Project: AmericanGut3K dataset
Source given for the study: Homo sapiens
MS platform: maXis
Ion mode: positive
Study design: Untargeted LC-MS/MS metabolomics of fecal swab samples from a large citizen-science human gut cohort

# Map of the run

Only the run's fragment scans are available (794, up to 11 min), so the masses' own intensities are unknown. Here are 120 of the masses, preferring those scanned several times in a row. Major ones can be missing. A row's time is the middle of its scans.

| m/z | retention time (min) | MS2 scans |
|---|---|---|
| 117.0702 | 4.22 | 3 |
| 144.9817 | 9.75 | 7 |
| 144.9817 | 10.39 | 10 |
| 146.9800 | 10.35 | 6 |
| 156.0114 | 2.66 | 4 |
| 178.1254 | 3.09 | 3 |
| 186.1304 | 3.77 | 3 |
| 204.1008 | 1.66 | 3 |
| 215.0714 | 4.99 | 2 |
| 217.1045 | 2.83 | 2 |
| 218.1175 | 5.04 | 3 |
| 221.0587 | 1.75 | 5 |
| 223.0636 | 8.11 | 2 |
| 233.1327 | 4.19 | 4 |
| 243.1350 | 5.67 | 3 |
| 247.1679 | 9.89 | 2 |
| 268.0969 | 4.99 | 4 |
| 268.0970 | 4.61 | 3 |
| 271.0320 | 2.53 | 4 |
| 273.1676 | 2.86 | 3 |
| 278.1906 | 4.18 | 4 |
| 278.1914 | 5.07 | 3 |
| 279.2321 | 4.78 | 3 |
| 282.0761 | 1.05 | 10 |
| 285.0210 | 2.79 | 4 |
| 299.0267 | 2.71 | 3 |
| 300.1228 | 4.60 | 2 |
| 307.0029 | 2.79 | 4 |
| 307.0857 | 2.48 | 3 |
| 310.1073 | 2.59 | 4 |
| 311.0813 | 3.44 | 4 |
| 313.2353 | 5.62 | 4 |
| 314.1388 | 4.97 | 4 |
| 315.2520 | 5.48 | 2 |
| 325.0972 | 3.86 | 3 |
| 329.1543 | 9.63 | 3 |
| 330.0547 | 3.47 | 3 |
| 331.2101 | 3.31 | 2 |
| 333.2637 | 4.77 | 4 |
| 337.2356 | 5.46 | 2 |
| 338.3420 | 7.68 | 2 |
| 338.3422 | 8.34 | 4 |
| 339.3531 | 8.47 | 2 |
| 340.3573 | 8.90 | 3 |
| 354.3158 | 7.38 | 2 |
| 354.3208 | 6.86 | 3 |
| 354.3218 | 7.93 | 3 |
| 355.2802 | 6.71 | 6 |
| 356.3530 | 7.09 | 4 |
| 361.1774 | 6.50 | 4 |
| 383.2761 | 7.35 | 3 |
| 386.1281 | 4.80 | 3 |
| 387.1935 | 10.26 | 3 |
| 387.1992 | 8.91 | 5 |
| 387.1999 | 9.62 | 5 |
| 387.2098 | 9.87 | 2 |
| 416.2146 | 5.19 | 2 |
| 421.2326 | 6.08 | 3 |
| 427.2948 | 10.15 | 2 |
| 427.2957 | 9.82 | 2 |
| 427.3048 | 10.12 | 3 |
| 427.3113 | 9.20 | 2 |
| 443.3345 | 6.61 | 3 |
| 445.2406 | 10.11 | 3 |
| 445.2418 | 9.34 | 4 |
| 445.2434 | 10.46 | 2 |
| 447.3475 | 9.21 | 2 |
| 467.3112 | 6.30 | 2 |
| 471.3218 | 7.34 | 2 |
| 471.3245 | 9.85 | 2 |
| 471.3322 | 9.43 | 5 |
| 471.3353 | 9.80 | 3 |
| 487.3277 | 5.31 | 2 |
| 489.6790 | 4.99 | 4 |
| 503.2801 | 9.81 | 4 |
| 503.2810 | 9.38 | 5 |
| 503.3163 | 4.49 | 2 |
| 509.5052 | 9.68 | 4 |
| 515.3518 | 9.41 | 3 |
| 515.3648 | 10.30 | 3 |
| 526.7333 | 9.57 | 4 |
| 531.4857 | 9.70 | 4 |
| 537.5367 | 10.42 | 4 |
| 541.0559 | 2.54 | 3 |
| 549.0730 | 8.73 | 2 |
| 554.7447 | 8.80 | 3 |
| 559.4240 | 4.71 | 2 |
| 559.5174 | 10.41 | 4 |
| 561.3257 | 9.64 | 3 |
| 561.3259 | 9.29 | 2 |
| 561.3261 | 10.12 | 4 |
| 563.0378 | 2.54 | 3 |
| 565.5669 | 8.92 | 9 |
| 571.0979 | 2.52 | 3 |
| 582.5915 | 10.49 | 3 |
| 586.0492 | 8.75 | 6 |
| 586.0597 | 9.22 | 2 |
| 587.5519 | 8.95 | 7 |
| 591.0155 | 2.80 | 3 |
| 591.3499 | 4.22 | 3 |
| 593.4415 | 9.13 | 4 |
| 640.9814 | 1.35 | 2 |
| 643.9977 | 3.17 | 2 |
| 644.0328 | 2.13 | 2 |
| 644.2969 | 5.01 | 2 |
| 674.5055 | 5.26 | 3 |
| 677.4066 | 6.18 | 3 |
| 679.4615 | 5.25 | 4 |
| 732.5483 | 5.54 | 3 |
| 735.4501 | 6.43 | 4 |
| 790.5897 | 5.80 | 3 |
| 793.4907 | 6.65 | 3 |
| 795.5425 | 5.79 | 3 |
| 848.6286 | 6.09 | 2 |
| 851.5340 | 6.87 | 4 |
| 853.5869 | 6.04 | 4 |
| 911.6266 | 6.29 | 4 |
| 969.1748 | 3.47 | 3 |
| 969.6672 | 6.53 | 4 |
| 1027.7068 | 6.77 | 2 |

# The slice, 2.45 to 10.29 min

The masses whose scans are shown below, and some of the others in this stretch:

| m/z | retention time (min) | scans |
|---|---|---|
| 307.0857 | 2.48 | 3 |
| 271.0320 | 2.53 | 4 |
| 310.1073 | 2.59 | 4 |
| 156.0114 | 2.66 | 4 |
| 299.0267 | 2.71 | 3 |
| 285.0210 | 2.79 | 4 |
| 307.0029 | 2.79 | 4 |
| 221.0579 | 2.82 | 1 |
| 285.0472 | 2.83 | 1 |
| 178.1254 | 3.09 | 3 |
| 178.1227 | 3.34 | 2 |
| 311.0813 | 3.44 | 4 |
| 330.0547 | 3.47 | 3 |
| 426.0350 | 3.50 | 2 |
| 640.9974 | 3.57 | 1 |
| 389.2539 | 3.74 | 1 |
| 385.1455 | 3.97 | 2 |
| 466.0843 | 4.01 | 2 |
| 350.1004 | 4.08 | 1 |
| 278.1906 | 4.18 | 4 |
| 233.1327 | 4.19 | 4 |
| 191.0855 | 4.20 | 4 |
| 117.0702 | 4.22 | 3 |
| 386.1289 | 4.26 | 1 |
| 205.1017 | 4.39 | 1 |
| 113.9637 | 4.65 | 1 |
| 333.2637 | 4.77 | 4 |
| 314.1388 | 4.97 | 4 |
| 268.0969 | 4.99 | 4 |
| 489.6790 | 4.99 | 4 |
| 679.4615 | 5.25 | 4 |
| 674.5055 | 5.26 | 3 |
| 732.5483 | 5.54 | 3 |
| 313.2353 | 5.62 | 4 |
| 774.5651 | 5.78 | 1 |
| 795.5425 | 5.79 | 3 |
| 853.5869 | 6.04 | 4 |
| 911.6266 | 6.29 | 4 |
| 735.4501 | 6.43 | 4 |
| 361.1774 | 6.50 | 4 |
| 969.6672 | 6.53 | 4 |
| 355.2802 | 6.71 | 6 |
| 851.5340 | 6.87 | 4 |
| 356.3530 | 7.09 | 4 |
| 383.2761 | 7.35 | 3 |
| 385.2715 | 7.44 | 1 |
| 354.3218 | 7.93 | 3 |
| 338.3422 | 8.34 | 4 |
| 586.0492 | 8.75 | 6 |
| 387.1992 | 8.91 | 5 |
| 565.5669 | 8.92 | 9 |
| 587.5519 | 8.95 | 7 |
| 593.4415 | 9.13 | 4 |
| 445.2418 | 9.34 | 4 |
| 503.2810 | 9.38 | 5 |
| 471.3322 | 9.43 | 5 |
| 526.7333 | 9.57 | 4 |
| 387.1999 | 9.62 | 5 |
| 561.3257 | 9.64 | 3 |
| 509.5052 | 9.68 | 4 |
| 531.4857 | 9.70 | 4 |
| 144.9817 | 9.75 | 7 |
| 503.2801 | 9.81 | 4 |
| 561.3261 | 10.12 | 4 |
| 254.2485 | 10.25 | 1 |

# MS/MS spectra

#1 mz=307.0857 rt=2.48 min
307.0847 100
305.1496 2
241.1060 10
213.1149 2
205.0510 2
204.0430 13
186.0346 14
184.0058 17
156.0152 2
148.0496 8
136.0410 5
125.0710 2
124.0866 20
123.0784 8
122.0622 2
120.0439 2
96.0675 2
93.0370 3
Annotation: [M+H]+ of C13H14N4O3S, probably Cc1cc(C)nc(NS(=O)(=O)c2ccc(NC=O)cc2)n1. Likely class: Benzene and substituted derivatives.
Peak formulas, by exact mass: 307.0847 C13H15N4O3S+ (precursor); 204.0430 C6H10N3O3S+ (loss of C7H5N); 186.0346 C8H10O3S+•; 184.0058 C7H6NO3S+ (loss of C6H9N3); 148.0496 C7H6N3O+ (loss of C6H9NO2S); 125.0710 C6H9N2O+ (loss of C7H6N2O2S); 124.0866 C6H10N3+ (loss of C7H5NO3S); 123.0784 C6H9N3+•; 120.0439 C7H6NO+ (loss of C6H9N3O2S); 93.0370 C3H9OS+
Candidates for C13H14N4O3S [M+H]+, with the chance of each: Cc1cc(C)nc(NS(=O)(=O)c2ccc(NC=O)cc2)n1: 71%; not listed: 29%

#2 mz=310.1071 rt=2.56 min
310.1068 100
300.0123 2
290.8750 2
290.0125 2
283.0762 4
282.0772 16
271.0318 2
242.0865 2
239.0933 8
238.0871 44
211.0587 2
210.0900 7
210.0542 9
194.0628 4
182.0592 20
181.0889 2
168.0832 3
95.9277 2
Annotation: Tentative composition C18H16NO4+.
Peak formulas, by exact mass: 310.1068 C18H16NO4+ (precursor); 282.0772 C16H12NO4+ (loss of C2H4); 238.0871 C15H12NO2+ (loss of C3H4O2); 210.0900 C14H12NO+ (loss of C4H4O3); 210.0542 C13H8NO2+ (loss of C5H8O2); 182.0592 C12H8NO+ (loss of C6H8O3)

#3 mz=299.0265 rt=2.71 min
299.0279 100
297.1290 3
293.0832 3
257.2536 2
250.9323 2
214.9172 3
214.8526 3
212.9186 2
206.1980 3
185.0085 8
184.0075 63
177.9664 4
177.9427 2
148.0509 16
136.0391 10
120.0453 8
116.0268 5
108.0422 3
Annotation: Likely formula C10H10N4O3S2 ([M+H]+, ion C10H11N4O3S2+).

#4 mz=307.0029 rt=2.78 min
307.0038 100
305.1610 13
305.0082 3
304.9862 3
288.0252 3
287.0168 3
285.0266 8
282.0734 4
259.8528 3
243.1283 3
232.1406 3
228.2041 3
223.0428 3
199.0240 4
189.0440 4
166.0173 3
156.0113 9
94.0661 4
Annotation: Composition C10H9ClN4NaO2S+; not identified further. This ion alone may not settle the call.

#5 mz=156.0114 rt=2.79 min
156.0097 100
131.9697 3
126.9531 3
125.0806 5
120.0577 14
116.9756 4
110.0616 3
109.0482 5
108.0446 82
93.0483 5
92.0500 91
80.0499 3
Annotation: [M+H-H2O]+ of C6H7NO3S, probably Sulfanilic acid, Nc1ccc(S(=O)(=O)O)cc1.
Peak formulas, by exact mass: 156.0097 C6H6NO2S+ (precursor); 108.0446 C6H6NO+ (loss of OS); 92.0500 C6H6N+ (loss of O2S)
Candidates for C6H7NO3S [M+H-H2O]+, with the chance of each: Sulfanilic acid, Nc1ccc(S(=O)(=O)O)cc1: 86%; not listed: 14%

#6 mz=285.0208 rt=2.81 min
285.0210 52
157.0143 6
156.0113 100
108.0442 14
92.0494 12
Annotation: Best structure, with high confidence: Sulfachloropyridazine, Nc1ccc(S(=O)(=O)Nc2ccc(Cl)nn2)cc1 (C10H9ClN4O2S, [M+H]+). Likely class: Benzene and substituted derivatives.
Peak formulas, by exact mass: 285.0210 C10H10ClN4O2S+ (precursor); 156.0113 C6H6NO2S+ (loss of C4H4ClN3); 108.0442 C6H6NO+ (loss of C4H4ClN3OS); 92.0494 C6H6N+ (loss of C4H4ClN3O2S)
Candidates for C10H9ClN4O2S [M+H]+, with the chance of each: Sulfachloropyridazine, Nc1ccc(S(=O)(=O)Nc2ccc(Cl)nn2)cc1: 91%; Sulfaclozine, Nc1ccc(S(=O)(=O)Nc2cncc(Cl)n2)cc1: 4%; not listed: 5%

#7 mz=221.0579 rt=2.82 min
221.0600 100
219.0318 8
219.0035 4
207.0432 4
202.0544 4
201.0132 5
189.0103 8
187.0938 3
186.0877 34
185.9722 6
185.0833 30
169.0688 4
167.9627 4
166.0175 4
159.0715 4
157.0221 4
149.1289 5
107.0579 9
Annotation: Composition C10H10ClN4+; not identified further. This scan alone may not settle the call.

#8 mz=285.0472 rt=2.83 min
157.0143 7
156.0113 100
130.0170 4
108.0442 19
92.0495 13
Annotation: [M+H]+ of C10H12N4O2S2, probably Sulfaethidole, CCc1nnc(NS(=O)(=O)c2ccc(N)cc2)s1. Likely class: Benzene and substituted derivatives.
Peak formulas, by exact mass: 156.0113 C6H6NO2S+ (loss of C4H7N3S); 108.0442 C6H6NO+ (loss of C4H7N3OS2); 92.0495 C6H6N+ (loss of C4H7N3O2S2)
Candidates for C10H12N4O2S2 [M+H]+, with the chance of each: Sulfaethidole, CCc1nnc(NS(=O)(=O)c2ccc(N)cc2)s1: 89%; not listed: 11%

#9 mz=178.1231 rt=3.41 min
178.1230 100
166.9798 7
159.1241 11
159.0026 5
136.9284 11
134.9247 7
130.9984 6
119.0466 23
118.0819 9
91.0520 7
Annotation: Tentative composition C11H16NO+.

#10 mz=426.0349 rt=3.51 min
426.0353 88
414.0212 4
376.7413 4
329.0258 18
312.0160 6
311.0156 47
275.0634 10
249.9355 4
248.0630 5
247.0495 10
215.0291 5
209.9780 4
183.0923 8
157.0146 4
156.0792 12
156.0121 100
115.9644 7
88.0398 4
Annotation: Likely formula C15H15N5O4S3 ([M+H]+, ion C15H16N5O4S3+). This scan alone may not settle the call.
Peak formulas, by exact mass: 426.0353 C15H16N5O4S3+ (precursor); 329.0258 C10H11N5O4S2+•; 311.0156 C12H11N2O4S2+ (loss of C3H5N3S); 247.0495 C7H11N4O4S+ (loss of C8H5NS2); 209.9780 C7H4N3OS2+; 183.0923 C12H11N2+; 88.0398 C3H6NO2+
Candidates for C15H15N5O4S3 [M+H]+, with the chance of each: Cc1nnc(NS(=O)(=O)c2ccc(NS(=O)(=O)c3ccc(N)cc3)cc2)s1 (in silico): 16%; not listed: 84%

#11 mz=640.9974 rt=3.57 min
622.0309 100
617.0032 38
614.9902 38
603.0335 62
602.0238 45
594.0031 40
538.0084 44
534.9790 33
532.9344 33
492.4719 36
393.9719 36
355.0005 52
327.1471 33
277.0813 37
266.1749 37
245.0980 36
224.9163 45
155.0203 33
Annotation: No annotation.

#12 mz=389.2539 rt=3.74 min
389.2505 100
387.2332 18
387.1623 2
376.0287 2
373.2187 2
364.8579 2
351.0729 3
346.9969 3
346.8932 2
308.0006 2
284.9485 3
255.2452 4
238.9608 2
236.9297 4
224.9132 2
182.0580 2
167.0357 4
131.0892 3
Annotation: Unknown.

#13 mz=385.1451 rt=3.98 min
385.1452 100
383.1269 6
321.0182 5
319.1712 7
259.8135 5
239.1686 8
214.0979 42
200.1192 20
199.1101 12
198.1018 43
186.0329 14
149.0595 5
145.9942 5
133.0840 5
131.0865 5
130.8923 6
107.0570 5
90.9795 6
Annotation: Tentative composition C18H21N6O2S+. This scan alone may not settle the call.

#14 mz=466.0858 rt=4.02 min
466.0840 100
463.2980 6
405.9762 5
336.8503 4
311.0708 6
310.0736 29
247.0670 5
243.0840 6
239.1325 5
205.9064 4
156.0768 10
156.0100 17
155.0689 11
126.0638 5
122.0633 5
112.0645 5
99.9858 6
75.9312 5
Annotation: Likely formula C18H19N5O6S2 ([M+H]+, ion C18H20N5O6S2+). This scan alone may not settle the call.
Peak formulas, by exact mass: 466.0840 C18H20N5O6S2+ (precursor); 156.0768 C6H10N3O2+; 122.0633 C4H12NOS+; 99.9858 C3H2NOS+
Candidates for C18H19N5O6S2 [M+H]+, with the chance of each: COc1cc(NS(=O)(=O)c2ccc(NS(=O)(=O)c3ccc(N)cc3)cc2)nc(OC)n1: 14%; COc1ncnc(NS(=O)(=O)c2ccc(NS(=O)(=O)c3ccc(N)cc3)cc2)c1OC: 13%; not listed: 73%

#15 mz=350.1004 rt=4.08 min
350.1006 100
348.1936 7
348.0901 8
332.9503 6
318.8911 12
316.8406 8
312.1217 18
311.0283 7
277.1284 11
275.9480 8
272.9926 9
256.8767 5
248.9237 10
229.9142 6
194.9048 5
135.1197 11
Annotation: Tentative composition C18H17NNaO5+. This scan alone may not settle the call.

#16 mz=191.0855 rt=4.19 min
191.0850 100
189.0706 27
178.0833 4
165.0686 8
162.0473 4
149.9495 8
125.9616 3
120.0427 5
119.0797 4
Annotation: Tentative composition C15H11+.

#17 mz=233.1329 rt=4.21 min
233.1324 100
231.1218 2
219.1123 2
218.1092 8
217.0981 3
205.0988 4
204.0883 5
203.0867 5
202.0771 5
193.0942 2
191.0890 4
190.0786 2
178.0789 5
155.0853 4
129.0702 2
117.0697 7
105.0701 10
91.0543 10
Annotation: Composition C18H17+; not identified further. This scan alone may not settle the call.

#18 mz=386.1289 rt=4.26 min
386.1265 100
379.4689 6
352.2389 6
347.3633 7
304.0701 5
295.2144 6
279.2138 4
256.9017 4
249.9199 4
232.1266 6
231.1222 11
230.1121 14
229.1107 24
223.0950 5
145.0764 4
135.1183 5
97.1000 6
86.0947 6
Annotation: Tentative composition C18H20N5O3S+. This scan alone may not settle the call.

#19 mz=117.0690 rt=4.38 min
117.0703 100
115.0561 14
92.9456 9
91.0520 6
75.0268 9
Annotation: Composition C9H9+; not identified further. This scan alone may not settle the call.

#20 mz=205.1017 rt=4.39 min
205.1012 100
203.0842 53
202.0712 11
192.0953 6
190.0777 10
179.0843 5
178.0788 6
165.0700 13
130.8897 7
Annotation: Tentative composition C16H13+. This scan alone may not settle the call.

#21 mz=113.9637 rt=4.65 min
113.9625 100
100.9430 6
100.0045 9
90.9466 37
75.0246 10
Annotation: Likely iron adduct ion: FeC2H4NO+. This scan alone may not settle the call.

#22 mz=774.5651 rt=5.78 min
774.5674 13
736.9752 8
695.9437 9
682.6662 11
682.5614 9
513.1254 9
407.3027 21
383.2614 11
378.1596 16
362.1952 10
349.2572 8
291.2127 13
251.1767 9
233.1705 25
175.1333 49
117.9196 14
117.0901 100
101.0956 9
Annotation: Tentatively CC(O)COC(C)COC(C)COC(C)COC(C)COC(C)COC(C)COC(C)COC(C)COC(C)COC(C)COC(C)COC(C)CO (C39H80O14, [M+H]+). What was isolated is the M+1 isotope of that ion.

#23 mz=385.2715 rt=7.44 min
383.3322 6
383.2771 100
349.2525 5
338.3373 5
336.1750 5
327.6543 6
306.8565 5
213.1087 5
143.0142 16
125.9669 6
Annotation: Tentative composition C20H42KO4+. This ion alone may not settle the call. Some main peaks are unassigned, so the spectrum may be mixed.

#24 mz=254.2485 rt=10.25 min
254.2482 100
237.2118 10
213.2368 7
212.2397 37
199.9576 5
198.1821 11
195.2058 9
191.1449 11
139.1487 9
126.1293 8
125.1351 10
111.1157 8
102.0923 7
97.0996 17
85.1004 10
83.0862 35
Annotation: Tentative composition C16H32NO+.

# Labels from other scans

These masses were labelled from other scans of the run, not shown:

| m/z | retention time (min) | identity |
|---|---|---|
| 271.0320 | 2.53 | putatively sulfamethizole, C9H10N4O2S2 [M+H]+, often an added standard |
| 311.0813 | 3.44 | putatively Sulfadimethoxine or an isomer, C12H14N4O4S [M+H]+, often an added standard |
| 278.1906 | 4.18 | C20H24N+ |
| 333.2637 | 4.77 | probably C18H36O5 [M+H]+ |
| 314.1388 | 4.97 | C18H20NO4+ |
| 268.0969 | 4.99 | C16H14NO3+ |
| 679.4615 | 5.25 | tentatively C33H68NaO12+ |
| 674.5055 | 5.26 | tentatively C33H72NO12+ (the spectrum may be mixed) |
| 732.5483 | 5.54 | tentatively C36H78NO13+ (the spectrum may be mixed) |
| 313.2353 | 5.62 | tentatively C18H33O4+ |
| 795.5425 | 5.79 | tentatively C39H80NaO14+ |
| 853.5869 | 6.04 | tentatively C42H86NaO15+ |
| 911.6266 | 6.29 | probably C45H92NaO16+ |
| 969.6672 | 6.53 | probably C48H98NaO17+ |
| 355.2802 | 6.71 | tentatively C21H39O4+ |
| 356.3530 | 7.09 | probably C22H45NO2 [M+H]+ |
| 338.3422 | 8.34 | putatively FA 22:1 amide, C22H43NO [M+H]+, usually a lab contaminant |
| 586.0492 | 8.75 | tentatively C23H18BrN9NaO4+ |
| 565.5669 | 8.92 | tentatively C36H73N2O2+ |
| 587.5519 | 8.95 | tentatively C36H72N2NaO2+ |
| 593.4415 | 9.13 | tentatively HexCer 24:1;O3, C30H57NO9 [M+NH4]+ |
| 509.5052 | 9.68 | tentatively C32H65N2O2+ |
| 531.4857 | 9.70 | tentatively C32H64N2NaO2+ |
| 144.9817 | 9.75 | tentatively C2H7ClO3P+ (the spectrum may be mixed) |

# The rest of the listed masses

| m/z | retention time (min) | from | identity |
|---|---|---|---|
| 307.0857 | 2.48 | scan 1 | likely Cc1cc(C)nc(NS(=O)(=O)c2ccc(NC=O)cc2)n1, C13H14N4O3S [M+H]+ |
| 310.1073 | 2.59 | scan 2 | tentatively C18H16NO4+ |
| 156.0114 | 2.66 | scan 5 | likely Sulfanilic acid, C6H7NO3S [M+H-H2O]+, usually a lab contaminant |
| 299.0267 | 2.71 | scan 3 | probably C10H10N4O3S2 [M+H]+ |
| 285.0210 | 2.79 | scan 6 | Sulfachloropyridazine, C10H9ClN4O2S [M+H]+, often an added standard |
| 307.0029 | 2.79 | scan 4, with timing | probably [M+Na]+ of the molecule that gives 285.0210 (Sulfachloropyridazine), often an added standard |
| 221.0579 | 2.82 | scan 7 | probably C10H10ClN4+ |
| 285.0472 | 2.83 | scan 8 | likely Sulfaethidole, C10H12N4O2S2 [M+H]+, often an added standard |
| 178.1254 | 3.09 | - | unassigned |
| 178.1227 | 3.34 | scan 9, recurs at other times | tentatively C11H16NO+ (perhaps background, or a peak's tail) |
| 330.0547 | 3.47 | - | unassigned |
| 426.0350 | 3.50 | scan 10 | probably C15H15N5O4S3 [M+H]+ |
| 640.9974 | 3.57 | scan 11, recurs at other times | unassigned (perhaps background, or a peak's tail) |
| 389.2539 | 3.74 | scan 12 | unassigned |
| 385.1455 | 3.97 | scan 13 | tentatively C18H21N6O2S+ |
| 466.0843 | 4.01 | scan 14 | probably C18H19N5O6S2 [M+H]+ |
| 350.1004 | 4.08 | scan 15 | tentatively C18H17NNaO5+ |
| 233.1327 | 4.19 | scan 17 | probably C18H17+ |
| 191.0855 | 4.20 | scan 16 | tentatively C15H11+ |
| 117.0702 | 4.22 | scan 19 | probably C9H9+ |
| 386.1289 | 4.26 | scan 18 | tentatively C18H20N5O3S+ |
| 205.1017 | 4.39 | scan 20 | tentatively C16H13+ |
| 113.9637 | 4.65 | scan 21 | probably an iron adduct ion |
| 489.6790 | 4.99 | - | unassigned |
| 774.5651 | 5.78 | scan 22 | perhaps an isotope peak of C39H81O14+ |
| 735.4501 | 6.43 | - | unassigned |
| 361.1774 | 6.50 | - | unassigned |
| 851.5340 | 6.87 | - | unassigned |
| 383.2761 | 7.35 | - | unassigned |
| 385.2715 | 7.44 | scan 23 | tentatively C20H42KO4+ (the spectrum may be mixed) |
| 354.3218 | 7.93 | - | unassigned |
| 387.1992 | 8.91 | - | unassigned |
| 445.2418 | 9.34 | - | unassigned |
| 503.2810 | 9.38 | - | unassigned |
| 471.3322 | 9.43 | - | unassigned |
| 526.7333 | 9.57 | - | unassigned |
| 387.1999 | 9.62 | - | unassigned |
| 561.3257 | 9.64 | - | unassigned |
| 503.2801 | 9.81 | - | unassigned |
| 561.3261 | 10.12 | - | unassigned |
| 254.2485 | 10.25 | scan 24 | tentatively C16H32NO+ |

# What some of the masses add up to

- At 2.79 min, 2 masses probably come from one molecule, Sulfachloropyridazine (C10H9ClN4O2S), often an added standard: 285.0210 [M+H]+ and 307.0029 [M+Na]+.